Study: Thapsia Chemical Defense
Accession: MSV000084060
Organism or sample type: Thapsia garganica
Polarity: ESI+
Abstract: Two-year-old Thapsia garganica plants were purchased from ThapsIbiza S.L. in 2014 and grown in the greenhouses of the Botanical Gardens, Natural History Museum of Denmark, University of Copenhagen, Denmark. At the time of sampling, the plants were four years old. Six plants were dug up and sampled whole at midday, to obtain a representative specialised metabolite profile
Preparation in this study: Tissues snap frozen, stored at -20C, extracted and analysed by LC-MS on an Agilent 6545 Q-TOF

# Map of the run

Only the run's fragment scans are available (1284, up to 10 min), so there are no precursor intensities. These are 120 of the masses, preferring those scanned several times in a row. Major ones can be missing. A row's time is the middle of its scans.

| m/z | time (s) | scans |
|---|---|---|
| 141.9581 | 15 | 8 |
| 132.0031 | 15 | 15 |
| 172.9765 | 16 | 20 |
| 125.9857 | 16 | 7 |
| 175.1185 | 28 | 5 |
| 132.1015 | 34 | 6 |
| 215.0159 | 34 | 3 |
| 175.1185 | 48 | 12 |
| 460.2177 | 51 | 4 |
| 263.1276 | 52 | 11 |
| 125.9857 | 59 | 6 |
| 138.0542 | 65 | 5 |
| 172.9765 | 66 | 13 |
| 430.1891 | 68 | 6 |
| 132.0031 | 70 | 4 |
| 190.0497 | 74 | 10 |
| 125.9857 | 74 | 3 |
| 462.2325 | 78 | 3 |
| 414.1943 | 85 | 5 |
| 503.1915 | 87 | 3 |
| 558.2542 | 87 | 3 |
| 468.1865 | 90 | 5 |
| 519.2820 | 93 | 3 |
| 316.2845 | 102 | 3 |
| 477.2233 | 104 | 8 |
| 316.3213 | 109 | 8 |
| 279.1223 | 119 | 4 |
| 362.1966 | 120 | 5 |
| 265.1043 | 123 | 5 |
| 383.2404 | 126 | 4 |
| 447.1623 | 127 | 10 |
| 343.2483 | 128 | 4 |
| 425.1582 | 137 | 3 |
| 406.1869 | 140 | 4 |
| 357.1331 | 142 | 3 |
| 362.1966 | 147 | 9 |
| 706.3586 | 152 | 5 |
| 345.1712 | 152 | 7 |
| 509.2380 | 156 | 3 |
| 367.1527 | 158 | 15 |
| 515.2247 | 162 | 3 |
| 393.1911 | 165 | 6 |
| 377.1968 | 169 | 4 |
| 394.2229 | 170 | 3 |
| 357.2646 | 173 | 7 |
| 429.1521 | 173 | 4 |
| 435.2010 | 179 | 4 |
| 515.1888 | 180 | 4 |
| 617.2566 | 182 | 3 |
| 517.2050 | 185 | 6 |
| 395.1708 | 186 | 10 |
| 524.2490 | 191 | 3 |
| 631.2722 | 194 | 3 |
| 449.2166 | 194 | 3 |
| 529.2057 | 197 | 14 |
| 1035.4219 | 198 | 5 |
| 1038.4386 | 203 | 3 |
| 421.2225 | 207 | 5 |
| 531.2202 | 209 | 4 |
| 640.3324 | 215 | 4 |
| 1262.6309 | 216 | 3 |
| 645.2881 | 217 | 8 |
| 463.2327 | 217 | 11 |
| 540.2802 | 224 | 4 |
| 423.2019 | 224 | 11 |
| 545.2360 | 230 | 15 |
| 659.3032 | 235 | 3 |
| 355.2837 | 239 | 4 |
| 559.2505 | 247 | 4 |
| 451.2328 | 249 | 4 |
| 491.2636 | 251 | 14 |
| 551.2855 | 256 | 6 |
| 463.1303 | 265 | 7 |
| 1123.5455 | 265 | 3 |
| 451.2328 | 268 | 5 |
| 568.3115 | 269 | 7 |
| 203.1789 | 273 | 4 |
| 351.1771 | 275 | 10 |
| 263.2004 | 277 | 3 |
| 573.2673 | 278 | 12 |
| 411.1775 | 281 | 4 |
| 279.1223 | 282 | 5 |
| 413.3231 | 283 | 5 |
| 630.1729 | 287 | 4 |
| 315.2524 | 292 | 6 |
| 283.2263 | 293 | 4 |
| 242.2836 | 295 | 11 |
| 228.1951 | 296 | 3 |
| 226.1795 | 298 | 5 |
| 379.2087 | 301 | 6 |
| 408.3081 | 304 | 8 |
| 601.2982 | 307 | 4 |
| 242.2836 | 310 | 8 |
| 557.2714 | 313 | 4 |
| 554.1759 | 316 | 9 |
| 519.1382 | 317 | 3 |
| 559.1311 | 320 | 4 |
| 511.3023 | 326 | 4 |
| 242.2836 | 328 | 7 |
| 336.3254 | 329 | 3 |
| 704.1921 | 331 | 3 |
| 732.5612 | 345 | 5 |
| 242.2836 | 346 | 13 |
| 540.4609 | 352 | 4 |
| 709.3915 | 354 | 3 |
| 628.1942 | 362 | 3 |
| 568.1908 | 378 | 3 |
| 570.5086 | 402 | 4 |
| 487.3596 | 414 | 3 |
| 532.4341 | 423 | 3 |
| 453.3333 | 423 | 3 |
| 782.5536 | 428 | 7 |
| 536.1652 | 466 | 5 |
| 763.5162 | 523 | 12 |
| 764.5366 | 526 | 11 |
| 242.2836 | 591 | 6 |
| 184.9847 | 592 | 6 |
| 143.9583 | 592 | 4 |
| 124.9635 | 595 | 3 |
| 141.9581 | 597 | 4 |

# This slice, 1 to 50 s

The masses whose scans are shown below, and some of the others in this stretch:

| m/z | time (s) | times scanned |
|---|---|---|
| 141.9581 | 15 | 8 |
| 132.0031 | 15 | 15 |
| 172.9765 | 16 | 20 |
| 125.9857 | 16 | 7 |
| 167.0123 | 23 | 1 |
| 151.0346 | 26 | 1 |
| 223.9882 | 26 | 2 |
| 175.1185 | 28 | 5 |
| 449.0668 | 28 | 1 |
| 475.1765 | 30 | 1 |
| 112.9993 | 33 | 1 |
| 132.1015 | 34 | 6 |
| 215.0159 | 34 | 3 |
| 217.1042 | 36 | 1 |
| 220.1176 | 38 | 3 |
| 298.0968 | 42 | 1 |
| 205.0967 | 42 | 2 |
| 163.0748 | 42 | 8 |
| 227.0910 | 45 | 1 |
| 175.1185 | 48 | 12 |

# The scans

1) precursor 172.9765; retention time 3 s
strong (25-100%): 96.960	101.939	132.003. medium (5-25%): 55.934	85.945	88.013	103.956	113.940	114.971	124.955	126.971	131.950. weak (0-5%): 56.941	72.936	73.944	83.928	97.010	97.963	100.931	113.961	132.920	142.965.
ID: Reads as inorganic or metal-containing ion.

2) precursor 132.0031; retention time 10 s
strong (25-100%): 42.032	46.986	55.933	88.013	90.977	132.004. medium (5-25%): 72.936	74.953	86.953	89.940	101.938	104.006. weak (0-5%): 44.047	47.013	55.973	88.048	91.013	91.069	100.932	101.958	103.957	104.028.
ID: Likely salt cluster ion: C3H4NO2Na2+. This scan alone may not settle the call.

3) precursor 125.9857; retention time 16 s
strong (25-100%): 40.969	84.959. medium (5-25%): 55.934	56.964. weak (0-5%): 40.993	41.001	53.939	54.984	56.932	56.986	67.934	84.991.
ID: Reads as inorganic or metal-containing ion.

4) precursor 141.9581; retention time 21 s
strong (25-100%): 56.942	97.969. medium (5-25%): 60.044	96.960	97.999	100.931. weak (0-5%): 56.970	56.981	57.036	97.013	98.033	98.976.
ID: Reads as inorganic or metal-containing ion.

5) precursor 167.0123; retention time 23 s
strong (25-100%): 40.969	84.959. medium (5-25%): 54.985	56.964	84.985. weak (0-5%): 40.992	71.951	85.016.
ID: Reads as inorganic or metal-containing ion.

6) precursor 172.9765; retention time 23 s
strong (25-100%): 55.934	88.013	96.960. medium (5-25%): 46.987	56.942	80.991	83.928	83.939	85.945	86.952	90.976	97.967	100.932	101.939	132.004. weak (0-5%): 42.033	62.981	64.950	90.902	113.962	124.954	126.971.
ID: Reads as inorganic or metal-containing ion.

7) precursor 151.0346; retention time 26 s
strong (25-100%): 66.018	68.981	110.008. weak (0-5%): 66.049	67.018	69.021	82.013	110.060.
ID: Ion formula probably C3H7N2O5+. Another ion of the same compound would help confirm this.
Annotated peaks: 110.008 CH4NO5+ loss of C2H3N

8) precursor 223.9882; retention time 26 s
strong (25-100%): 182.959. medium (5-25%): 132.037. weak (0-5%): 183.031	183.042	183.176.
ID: Reads as inorganic or metal-containing ion. This scan alone may not settle the call.

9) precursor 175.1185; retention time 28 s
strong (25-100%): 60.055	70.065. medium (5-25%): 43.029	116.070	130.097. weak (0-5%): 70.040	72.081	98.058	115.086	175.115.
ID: Level 2: Arginine | C6H14N4O2 | [M+H]+ | N=C(N)NCCCC(N)C(=O)O Isomers are not excluded.
Annotated peaks: 70.065 C4H8N+ loss of C2H7N3O2 | 72.081 C4H10N+ loss of C2H5N3O2 | 116.070 C5H10NO2+ loss of CH5N3 | 130.097 C5H12N3O+ loss of CH3NO

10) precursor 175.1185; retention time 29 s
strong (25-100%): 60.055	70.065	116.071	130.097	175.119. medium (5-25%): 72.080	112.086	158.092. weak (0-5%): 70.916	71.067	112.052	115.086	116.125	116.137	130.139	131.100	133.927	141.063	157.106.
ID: [M+H]+ of Arginine (C6H14N4O2); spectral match. C(=O)(O)C(N)CCCNC(=N)N.
Annotated peaks: 70.065 C4H8N+ loss of C2H7N3O2 | 72.080 C4H10N+ loss of C2H5N3O2 | 112.086 C5H10N3+ loss of CH5NO2 | 115.086 C5H11N2O+ loss of CH4N2O | 116.071 C5H10NO2+ loss of CH5N3 | 130.097 C5H12N3O+ loss of CH3NO | 158.092 C6H12N3O2+ loss of NH3 | 175.119 precursor

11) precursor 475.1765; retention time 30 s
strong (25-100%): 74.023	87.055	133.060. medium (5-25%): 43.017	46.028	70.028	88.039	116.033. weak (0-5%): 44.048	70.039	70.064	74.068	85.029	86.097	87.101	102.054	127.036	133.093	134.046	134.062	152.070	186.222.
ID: By mass alone: 116.033 C4H6NO3+, 88.039 C3H6NO2+, 87.055 C3H7N2O+, 74.023 C2H4NO2+, 70.028 C3H4NO+, 43.017 C2H3O+.

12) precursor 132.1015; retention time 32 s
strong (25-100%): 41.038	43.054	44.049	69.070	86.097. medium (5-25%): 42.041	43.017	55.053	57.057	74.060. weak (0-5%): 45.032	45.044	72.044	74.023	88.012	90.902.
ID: Tentatively Leucine, CC(C)CC(N)C(=O)O or a related isomer (C6H13NO2, [M+H]+).
Annotated peaks: 41.038 C3H5+ loss of C3H9NO2 | 43.017 C2H3O+ loss of C4H11NO | 43.054 C3H7+ loss of C3H7NO2 | 44.049 C2H6N+ loss of C4H8O2 | 55.053 C4H7+ loss of C2H7NO2 | 69.070 C5H9+ loss of CH5NO2 | 72.044 C3H6NO+ loss of C3H8O | 74.023 C2H4NO2+ loss of C4H10 | 74.060 C3H8NO+ loss of C3H6O | 86.097 C5H12N+ loss of CH2O2

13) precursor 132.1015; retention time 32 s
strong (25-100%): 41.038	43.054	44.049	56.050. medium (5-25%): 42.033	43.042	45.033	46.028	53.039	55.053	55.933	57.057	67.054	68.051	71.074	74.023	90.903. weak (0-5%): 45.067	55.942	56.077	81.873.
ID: Ion C6H14NO2+, likely [M+H]+ of C6H13NO2; structure open.
Possible structures for C6H13NO2 [M+H]+ (probability): Leucine, CC(C)CC(N)C(=O)O 0.14 | Norleucine, CCCCC(N)C(=O)O 0.06 | other 0.80
Annotated peaks: 41.038 C3H5+ loss of C3H9NO2 | 42.033 C2H4N+ loss of C4H10O2 | 43.054 C3H7+ loss of C3H7NO2 | 44.049 C2H6N+ loss of C4H8O2 | 45.033 C2H5O+ loss of C4H9NO | 46.028 CH4NO+ loss of C5H10O | 53.039 C4H5+ | 55.053 C4H7+ loss of C2H7NO2 | 56.050 C3H6N+ loss of C3H8O2 | 67.054 C5H7+ | 74.023 C2H4NO2+ loss of C4H10

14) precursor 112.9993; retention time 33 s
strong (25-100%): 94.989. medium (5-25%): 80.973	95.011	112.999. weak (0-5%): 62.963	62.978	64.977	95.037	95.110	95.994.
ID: [M+H]+ of CH5O4P, probably Methyl dihydrogen phosphate, COP(=O)(O)O.
Possible structures for CH5O4P [M+H]+ (probability): Methyl dihydrogen phosphate, COP(=O)(O)O 0.79 | other 0.21
Annotated peaks: 80.973 H2O3P+ loss of CH4O | 94.989 CH4O3P+ loss of H2O | 112.999 precursor

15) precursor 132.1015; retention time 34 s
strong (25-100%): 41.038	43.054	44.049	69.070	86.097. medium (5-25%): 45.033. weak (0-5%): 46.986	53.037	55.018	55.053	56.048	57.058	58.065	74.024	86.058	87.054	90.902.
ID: Formula C6H13NO2, ion [M+H]+. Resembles Leucine (CC(C)CC(N)C(=O)O) but not peak for peak; possibly an isomer. Could also be Isoleucine (CCC(C)C(N)C(=O)O).
Annotated peaks: 41.038 C3H5+ loss of C3H9NO2 | 43.054 C3H7+ loss of C3H7NO2 | 44.049 C2H6N+ loss of C4H8O2 | 69.070 C5H9+ loss of CH5NO2 | 86.097 C5H12N+ loss of CH2O2

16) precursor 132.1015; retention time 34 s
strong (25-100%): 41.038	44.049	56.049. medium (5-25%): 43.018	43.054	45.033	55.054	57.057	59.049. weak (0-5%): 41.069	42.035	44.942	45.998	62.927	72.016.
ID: Ion C6H14NO2+, likely [M+H]+ of C6H13NO2; structure open.
Possible structures for C6H13NO2 [M+H]+ (probability): Leucine, CC(C)CC(N)C(=O)O 0.15 | Norleucine, CCCCC(N)C(=O)O 0.06 | other 0.79
Annotated peaks: 41.038 C3H5+ loss of C3H9NO2 | 43.018 C2H3O+ loss of C4H11NO | 43.054 C3H7+ loss of C3H7NO2 | 44.049 C2H6N+ loss of C4H8O2 | 45.033 C2H5O+ loss of C4H9NO | 55.054 C4H7+ loss of C2H7NO2 | 56.049 C3H6N+ loss of C3H8O2 | 59.049 C3H7O+ loss of C3H7NO

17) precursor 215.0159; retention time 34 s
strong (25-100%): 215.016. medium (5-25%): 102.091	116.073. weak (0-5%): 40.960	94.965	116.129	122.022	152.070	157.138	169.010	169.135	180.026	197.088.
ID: Ion formula probably C6H8NaO7+. This spectrum alone may not be enough to confirm it.

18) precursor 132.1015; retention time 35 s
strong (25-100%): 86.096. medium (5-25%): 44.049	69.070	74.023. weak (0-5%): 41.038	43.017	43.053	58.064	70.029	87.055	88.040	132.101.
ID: Level 3: C6H13NO2 | [M+H]+ | Leucine or isomer | CC(C)CC(N)C(=O)O The isomer Norleucine (CCCCC(N)C(=O)O) fits about as well.
Annotated peaks: 41.038 C3H5+ loss of C3H9NO2 | 43.053 C3H7+ loss of C3H7NO2 | 44.049 C2H6N+ loss of C4H8O2 | 69.070 C5H9+ loss of CH5NO2 | 86.096 C5H12N+ loss of CH2O2 | 132.101 precursor

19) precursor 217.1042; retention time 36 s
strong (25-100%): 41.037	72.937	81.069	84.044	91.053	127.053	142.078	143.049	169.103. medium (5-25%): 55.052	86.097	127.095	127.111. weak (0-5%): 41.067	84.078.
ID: Precursor loses C6H10O5 to 55.052. By mass alone: 91.053 C7H7+, 84.044 C4H6NO+.

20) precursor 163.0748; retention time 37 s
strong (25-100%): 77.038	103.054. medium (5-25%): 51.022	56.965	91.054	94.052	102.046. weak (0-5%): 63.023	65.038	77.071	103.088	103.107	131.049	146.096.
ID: Tentatively Methylcinnamate, COC(=O)C=Cc1ccccc1 or a related isomer (C10H10O2, [M+H]+).
Possible structures for C10H10O2 [M+H]+ (probability): Methylcinnamate, COC(=O)C=Cc1ccccc1 0.40 | other 0.60
Annotated peaks: 51.022 C4H3+ loss of C6H8O2 | 77.038 C6H5+ loss of C4H6O2 | 91.054 C7H7+ loss of C3H4O2 | 103.054 C8H7+ loss of C2H4O2 | 131.049 C9H7O+ loss of CH4O

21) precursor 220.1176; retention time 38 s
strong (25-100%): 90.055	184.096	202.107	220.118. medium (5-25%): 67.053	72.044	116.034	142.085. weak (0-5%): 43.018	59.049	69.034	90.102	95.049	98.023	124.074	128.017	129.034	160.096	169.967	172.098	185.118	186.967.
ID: Level 2: pantothenic acid | C9H17NO5 | [M+H]+ | CC(C)(CO)C(O)C(=O)NCCC(=O)O.
Annotated peaks: 72.044 C3H6NO+ loss of C6H12O4 | 90.055 C3H8NO2+ loss of C6H10O3 | 95.049 C6H7O+ | 98.023 C4H4NO2+ | 116.034 C4H6NO3+ loss of C5H12O2 | 142.085 C7H12NO2+ loss of C2H6O3 | 160.096 C7H14NO3+ loss of C2H4O2 | 184.096 C9H14NO3+ loss of 2 H2O | 202.107 C9H16NO4+ loss of H2O | 220.118 precursor

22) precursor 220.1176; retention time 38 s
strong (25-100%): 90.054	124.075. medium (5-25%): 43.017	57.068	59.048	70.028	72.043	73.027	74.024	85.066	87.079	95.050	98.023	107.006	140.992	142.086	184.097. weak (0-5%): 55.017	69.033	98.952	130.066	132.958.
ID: C9H17NO5, [M+H]+: pantothenic acid or an isomer (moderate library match). CC(C)(CO)C(O)C(=O)NCCC(=O)O.
Annotated peaks: 55.017 C3H3O+ loss of C6H15NO4 | 59.048 C3H7O+ loss of C6H11NO4 | 70.028 C3H4NO+ loss of C6H14O4 | 72.043 C3H6NO+ loss of C6H12O4 | 73.027 C3H5O2+ loss of C6H13NO3 | 74.024 C2H4NO2+ loss of C7H14O3 | 87.079 C5H11O+ loss of C4H7NO4 | 90.054 C3H8NO2+ loss of C6H10O3 | 95.050 C6H7O+ | 98.023 C4H4NO2+ | 124.075 C7H10NO+ | 142.086 C7H12NO2+ loss of C2H6O3 | 184.097 C9H14NO3+ loss of 2 H2O

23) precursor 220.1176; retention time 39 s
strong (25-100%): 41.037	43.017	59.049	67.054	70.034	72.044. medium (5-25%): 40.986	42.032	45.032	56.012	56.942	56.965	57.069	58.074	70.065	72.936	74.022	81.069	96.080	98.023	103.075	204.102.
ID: [M+H]+ of C9H17NO5, probably pantothenic acid, CC(C)(CO)C(O)C(=O)NCCC(=O)O.
Possible structures for C9H17NO5 [M+H]+ (probability): pantothenic acid, CC(C)(CO)C(O)C(=O)NCCC(=O)O 0.78 | 3-[(3,5-dihydroxy-3-methylpentanoyl)amino]propanoic acid, CC(O)(CCO)CC(=O)NCCC(=O)O 0.08 | 3-[(2,4-dihydroxy-4-methylpentanoyl)amino]propanoic acid, CC(C)(O)CC(O)C(=O)NCCC(=O)O 0.03 | other 0.11
Annotated peaks: 41.037 C3H5+ loss of C6H13NO5 | 43.017 C2H3O+ loss of C7H15NO4 | 45.032 C2H5O+ loss of C7H13NO4 | 56.012 C2H2NO+ loss of C7H16O4 | 57.069 C4H9+ loss of C5H9NO5 | 59.049 C3H7O+ loss of C6H11NO4 | 67.054 C5H7+ loss of C4H11NO5 | 70.065 C4H8N+ loss of C5H10O5 | 72.044 C3H6NO+ loss of C6H12O4 | 81.069 C6H9+ loss of C3H9NO5 | 96.080 C6H10N+ loss of C3H8O5 | 98.023 C4H4NO2+ | 103.075 C5H11O2+ loss of C4H7NO3

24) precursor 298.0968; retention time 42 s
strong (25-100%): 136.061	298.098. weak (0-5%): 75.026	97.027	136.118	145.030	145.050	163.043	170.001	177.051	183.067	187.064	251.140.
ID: [M+H]+ of 5'-methylthioadenosine (C11H15N5O3S); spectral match. CSCC1OC(n2cnc3c(N)ncnc32)C(O)C1O.
Annotated peaks: 75.026 C3H7S+ | 136.061 C5H6N5+ protonated adenine | 163.043 C6H11O3S+ loss of C5H5N5 | 298.098 precursor

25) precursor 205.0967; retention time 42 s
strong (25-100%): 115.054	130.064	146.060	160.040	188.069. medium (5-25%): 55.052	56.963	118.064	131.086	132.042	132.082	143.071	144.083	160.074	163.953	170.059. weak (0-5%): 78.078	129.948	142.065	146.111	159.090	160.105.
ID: Ion C11H13N2O2+, likely [M+H]+ of C11H12N2O2; structure open.
Annotated peaks: 115.054 C9H7+ loss of C2H6N2O2 | 118.064 C8H8N+ loss of C3H5NO2 | 130.064 C9H8N+ loss of C2H5NO2 | 131.086 C10H11+ loss of CH2N2O2 | 142.065 C10H8N+ loss of CH5NO2 | 146.060 C9H8NO+ loss of C2H5NO | 159.090 C10H11N2+ loss of CH2O2 | 160.040 C9H6NO2+ loss of C2H7N | 170.059 C11H8NO+ loss of H2O + NH3 | 188.069 C11H10NO2+ loss of NH3

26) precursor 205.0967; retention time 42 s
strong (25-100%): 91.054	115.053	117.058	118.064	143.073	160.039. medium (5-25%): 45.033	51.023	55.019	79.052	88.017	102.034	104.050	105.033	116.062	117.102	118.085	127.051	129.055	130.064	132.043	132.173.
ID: Ion C11H13N2O2+, likely [M+H]+ of C11H12N2O2; structure open.
Possible structures for C11H12N2O2 [M+H]+ (probability): Tryptophan, NC(Cc1c[nH]c2ccccc12)C(=O)O 0.17 | 3-(2-aminoethyl)-1H-indole-5-carboxylic acid, NCCc1c[nH]c2ccc(C(=O)O)cc12 0.04 | other 0.79
Annotated peaks: 45.033 C2H5O+ loss of C9H8N2O | 51.023 C4H3+ loss of C7H10N2O2 | 91.054 C7H7+ loss of C4H6N2O2 | 102.034 C7H4N+ loss of C4H9NO2 | 104.050 C7H6N+ loss of C4H7NO2 | 105.033 C7H5O+ loss of C4H8N2O | 115.053 C9H7+ loss of C2H6N2O2 | 117.058 C8H7N+• | 130.064 C9H8N+ loss of C2H5NO2 | 132.043 C8H6NO+ loss of C3H7NO | 143.073 C10H9N+• | 160.039 C9H6NO2+ loss of C2H7N

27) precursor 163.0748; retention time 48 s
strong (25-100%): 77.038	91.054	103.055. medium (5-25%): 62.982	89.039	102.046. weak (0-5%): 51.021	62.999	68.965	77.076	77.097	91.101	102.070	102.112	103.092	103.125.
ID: The ion is C10H11O2+.
Annotated peaks: 77.038 C6H5+ loss of C4H6O2 | 89.039 C7H5+ loss of C3H6O2 | 91.054 C7H7+ loss of C3H4O2 | 102.046 C8H6+• | 103.055 C8H7+ loss of C2H4O2

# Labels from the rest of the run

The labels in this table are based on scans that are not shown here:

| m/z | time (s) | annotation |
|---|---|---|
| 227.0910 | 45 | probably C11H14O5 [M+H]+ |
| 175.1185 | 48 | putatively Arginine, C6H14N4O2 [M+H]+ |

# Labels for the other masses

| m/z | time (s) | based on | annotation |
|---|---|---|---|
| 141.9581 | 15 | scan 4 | probably an inorganic or metal-containing ion |
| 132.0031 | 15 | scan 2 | probably a salt cluster ion |
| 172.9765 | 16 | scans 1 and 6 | probably an inorganic or metal-containing ion |
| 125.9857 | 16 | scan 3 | probably an inorganic or metal-containing ion |
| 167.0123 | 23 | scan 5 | probably an inorganic or metal-containing ion |
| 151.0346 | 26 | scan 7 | tentatively C3H7N2O5+ |
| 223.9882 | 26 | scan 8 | probably an inorganic or metal-containing ion |
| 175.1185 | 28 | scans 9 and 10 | putatively Arginine, C6H14N4O2 [M+H]+ |
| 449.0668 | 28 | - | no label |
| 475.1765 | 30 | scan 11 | no label |
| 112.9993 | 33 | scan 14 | likely Methyl dihydrogen phosphate, CH5O4P [M+H]+ |
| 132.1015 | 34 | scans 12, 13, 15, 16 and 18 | tentatively Leucine or an isomer, C6H13NO2 [M+H]+ |
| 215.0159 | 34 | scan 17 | tentatively C6H8NaO7+ |
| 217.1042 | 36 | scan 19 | no label |
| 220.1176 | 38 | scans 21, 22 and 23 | putatively pantothenic acid, C9H17NO5 [M+H]+ |
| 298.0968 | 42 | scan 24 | putatively 5'-methylthioadenosine, C11H15N5O3S [M+H]+ |
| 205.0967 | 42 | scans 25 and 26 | probably C11H12N2O2 [M+H]+ |
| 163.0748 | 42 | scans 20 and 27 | tentatively Methylcinnamate or an isomer, C10H10O2 [M+H]+ |